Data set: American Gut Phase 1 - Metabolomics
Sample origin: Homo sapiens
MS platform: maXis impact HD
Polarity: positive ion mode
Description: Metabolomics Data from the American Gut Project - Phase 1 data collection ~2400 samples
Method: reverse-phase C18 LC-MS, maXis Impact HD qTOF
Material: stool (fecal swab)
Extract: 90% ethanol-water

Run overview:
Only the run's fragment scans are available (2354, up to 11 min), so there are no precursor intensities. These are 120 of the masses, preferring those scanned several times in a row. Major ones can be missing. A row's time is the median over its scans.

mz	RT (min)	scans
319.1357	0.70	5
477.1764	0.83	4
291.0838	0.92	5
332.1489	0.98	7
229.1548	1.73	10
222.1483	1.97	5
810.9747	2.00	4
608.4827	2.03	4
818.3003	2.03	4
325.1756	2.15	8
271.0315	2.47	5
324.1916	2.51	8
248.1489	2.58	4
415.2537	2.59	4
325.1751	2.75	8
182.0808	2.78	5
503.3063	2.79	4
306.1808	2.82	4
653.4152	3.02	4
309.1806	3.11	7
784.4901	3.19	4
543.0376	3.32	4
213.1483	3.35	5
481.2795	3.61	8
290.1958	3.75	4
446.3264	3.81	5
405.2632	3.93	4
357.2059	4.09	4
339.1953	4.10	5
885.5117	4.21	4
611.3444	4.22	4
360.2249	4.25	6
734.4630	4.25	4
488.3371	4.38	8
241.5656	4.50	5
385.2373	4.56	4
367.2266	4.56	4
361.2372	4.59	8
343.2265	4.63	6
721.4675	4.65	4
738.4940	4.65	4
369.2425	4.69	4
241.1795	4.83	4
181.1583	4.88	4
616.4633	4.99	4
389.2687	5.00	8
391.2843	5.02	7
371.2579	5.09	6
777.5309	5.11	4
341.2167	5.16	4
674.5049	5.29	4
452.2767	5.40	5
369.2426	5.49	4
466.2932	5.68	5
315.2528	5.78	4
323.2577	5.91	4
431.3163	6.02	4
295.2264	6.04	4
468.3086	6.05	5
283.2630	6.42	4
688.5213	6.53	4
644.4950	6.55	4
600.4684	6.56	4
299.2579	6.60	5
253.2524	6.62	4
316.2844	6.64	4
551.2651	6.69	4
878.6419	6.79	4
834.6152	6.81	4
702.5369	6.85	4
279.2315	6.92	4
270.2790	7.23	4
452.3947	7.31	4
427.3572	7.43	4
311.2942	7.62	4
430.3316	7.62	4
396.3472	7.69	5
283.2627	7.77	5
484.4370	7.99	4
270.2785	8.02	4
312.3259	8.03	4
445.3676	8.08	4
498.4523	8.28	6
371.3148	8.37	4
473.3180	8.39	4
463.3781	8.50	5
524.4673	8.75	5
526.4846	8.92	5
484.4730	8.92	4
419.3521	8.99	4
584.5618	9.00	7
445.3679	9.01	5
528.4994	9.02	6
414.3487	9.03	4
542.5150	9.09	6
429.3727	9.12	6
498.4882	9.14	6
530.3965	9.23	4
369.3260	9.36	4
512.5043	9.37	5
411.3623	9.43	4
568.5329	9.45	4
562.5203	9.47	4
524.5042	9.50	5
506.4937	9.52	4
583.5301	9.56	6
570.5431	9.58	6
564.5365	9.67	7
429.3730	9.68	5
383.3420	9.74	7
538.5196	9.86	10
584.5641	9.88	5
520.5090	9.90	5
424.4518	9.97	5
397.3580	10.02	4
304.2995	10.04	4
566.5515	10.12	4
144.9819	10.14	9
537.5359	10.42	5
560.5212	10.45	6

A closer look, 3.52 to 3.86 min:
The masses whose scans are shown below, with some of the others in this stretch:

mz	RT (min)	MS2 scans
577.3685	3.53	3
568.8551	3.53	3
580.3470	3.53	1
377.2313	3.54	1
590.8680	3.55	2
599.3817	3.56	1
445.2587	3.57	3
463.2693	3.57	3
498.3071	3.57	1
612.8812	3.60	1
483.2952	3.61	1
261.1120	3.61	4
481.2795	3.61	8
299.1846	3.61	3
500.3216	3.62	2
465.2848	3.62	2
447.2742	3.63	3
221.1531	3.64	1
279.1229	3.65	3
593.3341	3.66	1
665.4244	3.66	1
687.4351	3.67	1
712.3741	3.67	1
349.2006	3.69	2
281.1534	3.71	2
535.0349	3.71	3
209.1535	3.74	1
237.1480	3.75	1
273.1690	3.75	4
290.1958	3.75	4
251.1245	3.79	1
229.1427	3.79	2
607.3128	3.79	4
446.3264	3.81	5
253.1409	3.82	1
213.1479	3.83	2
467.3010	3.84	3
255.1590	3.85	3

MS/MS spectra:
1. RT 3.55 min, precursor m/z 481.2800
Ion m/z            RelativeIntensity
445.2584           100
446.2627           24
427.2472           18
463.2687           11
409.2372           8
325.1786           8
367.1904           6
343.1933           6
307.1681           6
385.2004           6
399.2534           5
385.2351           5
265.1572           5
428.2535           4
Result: Ion formula probably C26H41O8+. (p = 0.64).
Peaks: 367.1904 C23H27O4+; 385.2004 C23H29O5+; 385.2351 C24H33O4+; 399.2534 C25H35O4+; 409.2372 C26H33O4+; 427.2472 C26H35O5+ (3 H2O lost); 445.2584 C26H37O6+ (2 H2O lost); 463.2687 C26H39O7+ (H2O lost)

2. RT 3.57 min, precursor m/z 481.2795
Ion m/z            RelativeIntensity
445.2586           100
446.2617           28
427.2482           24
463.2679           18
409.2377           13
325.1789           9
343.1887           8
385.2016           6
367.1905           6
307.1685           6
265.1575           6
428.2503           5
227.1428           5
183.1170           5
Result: Ion formula probably C26H41O8+. (p = 0.64).
Peaks: 183.1170 C14H15+; 227.1428 C16H19O+; 367.1905 C23H27O4+; 385.2016 C23H29O5+; 409.2377 C26H33O4+; 427.2482 C26H35O5+ (3 H2O lost); 445.2586 C26H37O6+ (2 H2O lost); 463.2679 C26H39O7+ (H2O lost)

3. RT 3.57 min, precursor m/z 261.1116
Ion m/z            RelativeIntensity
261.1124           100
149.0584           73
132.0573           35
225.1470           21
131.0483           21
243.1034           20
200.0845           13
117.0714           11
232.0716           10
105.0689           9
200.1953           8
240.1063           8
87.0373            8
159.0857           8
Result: The ion is C15H17O4+.

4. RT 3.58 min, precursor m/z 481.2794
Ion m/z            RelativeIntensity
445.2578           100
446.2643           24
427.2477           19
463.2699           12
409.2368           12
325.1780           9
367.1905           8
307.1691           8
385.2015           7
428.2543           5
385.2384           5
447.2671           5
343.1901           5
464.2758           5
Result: Ion formula probably C26H41O8+. (p = 0.64).
Peaks: 367.1905 C23H27O4+; 385.2015 C23H29O5+; 385.2384 C24H33O4+; 409.2368 C26H33O4+; 427.2477 C26H35O5+ (3 H2O lost); 445.2578 C26H37O6+ (2 H2O lost); 446.2643 C26H38O6+•; 463.2699 C26H39O7+ (H2O lost)

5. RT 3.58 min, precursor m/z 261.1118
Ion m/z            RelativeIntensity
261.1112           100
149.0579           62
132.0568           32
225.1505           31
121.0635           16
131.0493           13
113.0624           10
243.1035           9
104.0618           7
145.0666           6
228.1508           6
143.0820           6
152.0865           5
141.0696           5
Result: The ion is C15H17O4+.

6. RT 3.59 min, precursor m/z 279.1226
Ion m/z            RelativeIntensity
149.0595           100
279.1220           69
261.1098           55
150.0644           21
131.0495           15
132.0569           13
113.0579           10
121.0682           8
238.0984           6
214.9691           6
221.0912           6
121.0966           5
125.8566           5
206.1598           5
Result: The ion is C15H19O5+. (p = 0.98).
Peaks: 131.0495 C9H7O+; 132.0569 C9H8O+•; 149.0595 C9H9O2+; 279.1220 precursor

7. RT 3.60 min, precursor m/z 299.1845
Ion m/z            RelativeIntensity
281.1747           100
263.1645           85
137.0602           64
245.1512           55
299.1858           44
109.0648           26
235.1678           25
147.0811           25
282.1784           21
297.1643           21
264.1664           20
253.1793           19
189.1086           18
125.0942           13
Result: The ion is C16H27O5+. A better scan would help confirm this. (p = 0.96).
Candidates for C16H26O5 [M+H]+, with the chance of each: CCCCCCC(O)C1CC(O)C2=C(O1)C(O)CCC2=O (0.13); something else (0.87)
Peaks: 109.0648 C7H9O+; 137.0602 C8H9O2+; 147.0811 C10H11O+; 253.1793 C15H25O3+ (CH2O2 lost); 263.1645 C16H23O3+ (2 H2O lost); 281.1747 C16H25O4+ (H2O lost); 299.1858 precursor

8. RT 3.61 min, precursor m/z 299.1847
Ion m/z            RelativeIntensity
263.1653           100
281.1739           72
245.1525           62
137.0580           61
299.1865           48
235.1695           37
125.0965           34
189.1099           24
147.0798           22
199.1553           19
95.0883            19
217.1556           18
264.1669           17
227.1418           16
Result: The ion is C16H27O5+. A better scan would help confirm this.

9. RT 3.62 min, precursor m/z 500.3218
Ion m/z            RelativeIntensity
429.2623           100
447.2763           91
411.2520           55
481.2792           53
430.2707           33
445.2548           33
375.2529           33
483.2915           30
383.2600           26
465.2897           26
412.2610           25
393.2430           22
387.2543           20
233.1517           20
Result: Ion C26H46NO8+, likely [M+NH4]+ of C26H42O8; structure open.

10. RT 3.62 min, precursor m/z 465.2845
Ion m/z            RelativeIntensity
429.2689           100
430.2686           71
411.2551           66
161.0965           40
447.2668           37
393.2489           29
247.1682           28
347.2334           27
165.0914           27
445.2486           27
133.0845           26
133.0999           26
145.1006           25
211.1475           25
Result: Ion formula probably C26H41O7+.

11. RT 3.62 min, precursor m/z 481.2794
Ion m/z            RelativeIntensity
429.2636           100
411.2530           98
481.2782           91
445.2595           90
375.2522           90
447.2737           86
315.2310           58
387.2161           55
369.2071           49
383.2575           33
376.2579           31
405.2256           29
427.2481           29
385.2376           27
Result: Ion formula probably C26H41O8+. A better scan would help confirm this. (p = 0.78).
Peaks: 315.2310 C21H31O2+; 369.2071 C23H29O4+; 375.2522 C23H35O4+; 383.2575 C25H35O3+; 385.2376 C24H33O4+; 387.2161 C23H31O5+; 405.2256 C23H33O6+ (C3H8O2 lost); 427.2481 C26H35O5+ (3 H2O lost); 445.2595 C26H37O6+ (2 H2O lost); 481.2782 precursor

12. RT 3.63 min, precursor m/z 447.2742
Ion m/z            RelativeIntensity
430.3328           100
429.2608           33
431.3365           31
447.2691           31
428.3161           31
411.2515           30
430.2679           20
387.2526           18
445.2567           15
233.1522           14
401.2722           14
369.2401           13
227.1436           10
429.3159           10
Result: Comes out with scan 9, and together they fit one molecule, C26H42O8, as [M+NH4]+ there and [M+H-2H2O]+ here. So this ion is probably C26H39O6+.

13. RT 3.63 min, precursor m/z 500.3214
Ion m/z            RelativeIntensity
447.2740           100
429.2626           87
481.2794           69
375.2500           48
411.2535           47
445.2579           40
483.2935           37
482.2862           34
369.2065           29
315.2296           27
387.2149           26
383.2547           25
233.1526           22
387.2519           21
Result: Ion formula probably C26H46NO8+. (p = 0.83).
Peaks: 233.1526 C15H21O2+; 369.2065 C23H29O4+; 387.2149 C23H31O5+; 387.2519 C24H35O4+; 411.2535 C26H35O4+; 429.2626 C26H37O5+; 447.2740 C26H39O6+ (2 H2O + NH3 lost); 482.2862 C26H42O8+•; 483.2935 C26H43O8+ (NH3 lost)

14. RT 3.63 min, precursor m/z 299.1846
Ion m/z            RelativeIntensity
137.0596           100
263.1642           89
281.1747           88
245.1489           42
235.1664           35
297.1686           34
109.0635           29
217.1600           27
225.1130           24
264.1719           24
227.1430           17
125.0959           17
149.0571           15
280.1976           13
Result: Precursor loses H2O to 281.1747, 2 H2O to 263.1642. Candidate ion formulas, none certain: C16H27O5+, score 0.92. If right, neutral C16H26O5, [M+H]+. Assuming C16H27O5+: fragments: 281.1747 C16H25O4+, 263.1642 C16H23O3+, 227.1430 C16H19O+, 137.0596 C8H9O2+, 125.0959 C8H13O+.

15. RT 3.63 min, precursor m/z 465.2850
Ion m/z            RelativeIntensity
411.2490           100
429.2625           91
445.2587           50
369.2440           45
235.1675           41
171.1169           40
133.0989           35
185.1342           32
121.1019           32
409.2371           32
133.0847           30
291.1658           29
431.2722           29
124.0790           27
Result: Ion formula probably C26H41O7+. A better scan would help confirm this.

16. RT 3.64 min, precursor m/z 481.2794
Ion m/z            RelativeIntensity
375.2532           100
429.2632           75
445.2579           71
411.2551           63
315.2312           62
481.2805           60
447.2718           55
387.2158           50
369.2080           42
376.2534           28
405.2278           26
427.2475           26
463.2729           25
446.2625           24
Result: Ion C26H41O8+, likely [M+H]+ of C26H40O8; structure open. A better scan would help confirm this. (p = 0.73).
Peaks: 315.2312 C21H31O2+; 375.2532 C23H35O4+; 387.2158 C23H31O5+; 405.2278 C23H33O6+ (C3H8O2 lost); 427.2475 C26H35O5+ (3 H2O lost); 445.2579 C26H37O6+ (2 H2O lost); 481.2805 precursor

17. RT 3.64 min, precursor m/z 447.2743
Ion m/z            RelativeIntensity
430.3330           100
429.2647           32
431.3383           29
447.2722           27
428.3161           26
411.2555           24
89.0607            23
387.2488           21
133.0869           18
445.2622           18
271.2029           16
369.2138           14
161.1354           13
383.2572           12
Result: Appears at about the same time as scan 9, and together they fit one molecule, C26H42O8, as [M+NH4]+ there and [M+H-2H2O]+ here. So this ion is probably C26H39O6+.

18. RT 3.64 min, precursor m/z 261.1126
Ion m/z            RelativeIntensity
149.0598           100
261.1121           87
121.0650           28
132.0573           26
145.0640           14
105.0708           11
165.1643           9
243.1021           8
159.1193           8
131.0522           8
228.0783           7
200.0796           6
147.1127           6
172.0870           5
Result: The ion is C15H17O4+. A better scan would help confirm this. (p = 0.96).
Peaks: 121.0650 C8H9O+; 132.0573 C9H8O+•; 145.0640 C10H9O+; 149.0598 C9H9O2+; 243.1021 C15H15O3+ (H2O lost); 261.1121 precursor

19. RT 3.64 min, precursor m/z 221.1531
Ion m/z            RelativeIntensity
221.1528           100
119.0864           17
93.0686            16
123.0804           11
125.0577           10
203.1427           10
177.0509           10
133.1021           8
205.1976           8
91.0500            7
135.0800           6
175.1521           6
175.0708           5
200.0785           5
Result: The ion is C14H21O2+.

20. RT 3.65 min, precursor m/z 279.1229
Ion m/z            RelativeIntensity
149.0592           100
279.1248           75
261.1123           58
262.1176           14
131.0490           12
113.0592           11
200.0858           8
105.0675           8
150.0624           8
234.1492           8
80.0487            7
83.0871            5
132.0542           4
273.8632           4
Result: Precursor loses H2O to 261.1123. Candidate ion formulas, none certain: C15H19O5+, score 0.93. If right, neutral C15H18O5, [M+H]+. Assuming C15H19O5+: assigned ions: 261.1123 C15H17O4+, 149.0592 C9H9O2+, 131.0490 C9H7O+, 113.0592 C6H9O2+.

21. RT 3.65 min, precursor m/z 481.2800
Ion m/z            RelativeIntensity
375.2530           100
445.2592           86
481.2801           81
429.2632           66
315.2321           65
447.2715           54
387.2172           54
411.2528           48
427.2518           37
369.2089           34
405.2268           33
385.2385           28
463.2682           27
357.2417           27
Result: Ion C26H41O8+, likely [M+H]+ of C26H40O8; structure open. A better scan would help confirm this. (p = 0.70).
Peaks: 315.2321 C21H31O2+; 357.2417 C23H33O3+; 375.2530 C23H35O4+; 385.2385 C24H33O4+; 387.2172 C23H31O5+; 405.2268 C23H33O6+ (C3H8O2 lost); 445.2592 C26H37O6+ (2 H2O lost); 463.2682 C26H39O7+ (H2O lost); 481.2801 precursor

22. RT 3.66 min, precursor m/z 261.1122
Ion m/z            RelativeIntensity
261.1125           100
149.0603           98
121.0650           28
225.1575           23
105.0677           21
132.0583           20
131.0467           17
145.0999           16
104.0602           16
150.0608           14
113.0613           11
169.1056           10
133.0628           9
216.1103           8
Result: Ion formula probably C15H17O4+.

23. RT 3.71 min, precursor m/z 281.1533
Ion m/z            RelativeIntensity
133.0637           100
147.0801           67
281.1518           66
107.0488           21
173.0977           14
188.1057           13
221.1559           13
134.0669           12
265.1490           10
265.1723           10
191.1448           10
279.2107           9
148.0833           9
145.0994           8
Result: Ion formula probably C19H21O2+. (p = 0.59).
Peaks: 107.0488 C7H7O+; 133.0637 C9H9O+; 147.0801 C10H11O+; 281.1518 precursor

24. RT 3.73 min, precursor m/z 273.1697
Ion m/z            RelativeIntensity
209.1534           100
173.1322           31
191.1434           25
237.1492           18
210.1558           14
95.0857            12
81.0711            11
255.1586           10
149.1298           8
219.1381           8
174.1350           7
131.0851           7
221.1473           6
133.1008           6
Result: The ion is C14H25O5+. (p = 0.99).
Peaks: 95.0857 C7H11+; 131.0851 C10H11+; 133.1008 C10H13+; 173.1322 C13H17+; 191.1434 C13H19O+; 209.1534 C13H21O2+ (CH2O2 + H2O lost); 219.1381 C14H19O2+ (3 H2O lost); 237.1492 C14H21O3+ (2 H2O lost); 255.1586 C14H23O4+ (H2O lost)

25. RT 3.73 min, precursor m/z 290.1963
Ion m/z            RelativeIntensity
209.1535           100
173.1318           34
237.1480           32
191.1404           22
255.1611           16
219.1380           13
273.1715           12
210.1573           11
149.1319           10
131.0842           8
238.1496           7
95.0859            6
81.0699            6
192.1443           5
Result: Ion C14H28NO5+, likely [M+NH4]+ of C14H24O5; structure open. (p = 0.96).
Peaks: 81.0699 C6H9+; 95.0859 C7H11+; 149.1319 C11H17+; 173.1318 C13H17+; 209.1535 C13H21O2+; 219.1380 C14H19O2+; 237.1480 C14H21O3+ (2 H2O + NH3 lost)

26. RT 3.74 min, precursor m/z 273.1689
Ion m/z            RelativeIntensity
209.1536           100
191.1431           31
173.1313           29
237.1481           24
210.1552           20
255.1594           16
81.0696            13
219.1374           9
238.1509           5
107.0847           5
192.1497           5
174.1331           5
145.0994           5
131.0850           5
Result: Elutes with scan 25, and together they fit one molecule, C14H24O5, as [M+NH4]+ there and [M+H]+ here. The ion is then C14H25O5+.
Peaks: 81.0696 C6H9+; 107.0847 C8H11+; 131.0850 C10H11+; 173.1313 C13H17+; 191.1431 C13H19O+; 209.1536 C13H21O2+ (CH2O2 + H2O lost); 219.1374 C14H19O2+ (3 H2O lost); 237.1481 C14H21O3+ (2 H2O lost); 255.1594 C14H23O4+ (H2O lost)

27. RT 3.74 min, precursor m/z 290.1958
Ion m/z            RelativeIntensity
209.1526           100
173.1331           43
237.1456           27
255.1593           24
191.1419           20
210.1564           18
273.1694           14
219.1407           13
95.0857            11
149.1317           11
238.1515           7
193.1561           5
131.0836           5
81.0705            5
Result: Ion C14H28NO5+, likely [M+NH4]+ of C14H24O5; structure open. (p = 0.96).
Peaks: 81.0705 C6H9+; 95.0857 C7H11+; 149.1317 C11H17+; 173.1331 C13H17+; 191.1419 C13H19O+; 209.1526 C13H21O2+; 255.1593 C14H23O4+ (H2O + NH3 lost); 273.1694 C14H25O5+ (NH3 lost)

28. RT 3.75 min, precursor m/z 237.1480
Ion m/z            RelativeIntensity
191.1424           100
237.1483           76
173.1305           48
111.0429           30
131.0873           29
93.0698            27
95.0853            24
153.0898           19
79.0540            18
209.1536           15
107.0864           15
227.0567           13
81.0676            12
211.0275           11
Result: Appears at about the same time as scan 25, and the two masses fit one molecule, C14H24O5, as [M+NH4]+ there and [M+H-2H2O]+ here. So this ion is probably C14H21O3+.
Peaks: 79.0540 C6H7+; 93.0698 C7H9+; 95.0853 C7H11+; 111.0429 C6H7O2+; 191.1424 C13H19O+ (CH2O2 lost); 209.1536 C13H21O2+ (CO lost); 237.1483 precursor

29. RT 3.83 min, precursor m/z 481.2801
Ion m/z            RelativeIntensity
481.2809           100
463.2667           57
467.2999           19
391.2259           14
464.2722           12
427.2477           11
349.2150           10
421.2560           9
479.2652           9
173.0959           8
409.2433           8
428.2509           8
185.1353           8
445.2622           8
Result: Ion formula probably C26H41O8+. Another ion of the same compound would help confirm this. (p = 0.53).
Peaks: 173.0959 C12H13O+; 349.2150 C24H29O2+; 391.2259 C26H31O3+; 421.2560 C24H37O6+ (C2H4O2 lost); 427.2477 C26H35O5+ (3 H2O lost); 463.2667 C26H39O7+ (H2O lost); 481.2809 precursor

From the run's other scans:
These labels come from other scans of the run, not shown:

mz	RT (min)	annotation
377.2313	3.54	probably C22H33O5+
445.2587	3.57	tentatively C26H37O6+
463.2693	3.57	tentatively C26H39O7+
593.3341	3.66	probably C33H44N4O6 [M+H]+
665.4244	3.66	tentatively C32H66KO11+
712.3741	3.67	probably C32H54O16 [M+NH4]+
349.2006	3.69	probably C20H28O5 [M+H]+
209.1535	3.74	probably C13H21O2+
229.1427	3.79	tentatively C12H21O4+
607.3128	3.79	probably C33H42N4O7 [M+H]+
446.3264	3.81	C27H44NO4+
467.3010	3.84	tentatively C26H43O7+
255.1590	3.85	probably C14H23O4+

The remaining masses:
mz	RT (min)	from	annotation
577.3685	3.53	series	likely an ethoxylated polymer, one of a series with steps of C2H4O
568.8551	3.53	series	likely an ethoxylated polymer, one of a series with steps of C2H4O
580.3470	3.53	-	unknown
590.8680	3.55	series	likely an ethoxylated polymer, one of a series with steps of C2H4O
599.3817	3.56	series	likely an ethoxylated polymer, one of a series with steps of C2H4O
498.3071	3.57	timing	probably [M+NH4]+ of the molecule that gives 481.2795 (C26H40O8)
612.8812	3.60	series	likely an ethoxylated polymer, one of a series with steps of C2H4O
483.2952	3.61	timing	probably [M+H]+ of the molecule that gives 500.3216 (C26H42O8)
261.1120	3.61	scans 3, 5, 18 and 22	probably C15H17O4+
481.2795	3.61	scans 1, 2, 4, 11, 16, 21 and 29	probably C26H40O8 [M+H]+
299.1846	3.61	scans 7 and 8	probably C16H27O5+
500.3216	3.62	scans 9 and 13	probably C26H42O8 [M+NH4]+
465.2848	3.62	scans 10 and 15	tentatively C26H41O7+
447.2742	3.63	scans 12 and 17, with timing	probably [M+H-2H2O]+ of the molecule that gives 500.3216 (C26H42O8)
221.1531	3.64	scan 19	probably C14H21O2+
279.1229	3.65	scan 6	C15H19O5+
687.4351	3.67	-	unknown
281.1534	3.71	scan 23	tentatively C19H21O2+
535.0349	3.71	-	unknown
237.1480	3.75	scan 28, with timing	probably [M+H-2H2O]+ of the molecule that gives 290.1958 (C14H24O5)
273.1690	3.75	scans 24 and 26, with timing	probably [M+H]+ of the molecule that gives 290.1958 (C14H24O5)
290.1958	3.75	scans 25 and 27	probably C14H24O5 [M+NH4]+
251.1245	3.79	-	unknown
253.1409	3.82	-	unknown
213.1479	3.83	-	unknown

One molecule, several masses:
- At 3.61 min, 2 masses probably come from one molecule, C26H40O8: 481.2795 [M+H]+ and 498.3071 [M+NH4]+.
- At 3.62 min, 3 masses probably come from one molecule, C26H42O8: 500.3216 [M+NH4]+, 483.2952 [M+H]+ and 447.2742 [M+H-2H2O]+.
- At 3.75 min, 3 masses probably come from one molecule, C14H24O5: 290.1958 [M+NH4]+, 273.1690 [M+H]+ and 237.1480 [M+H-2H2O]+.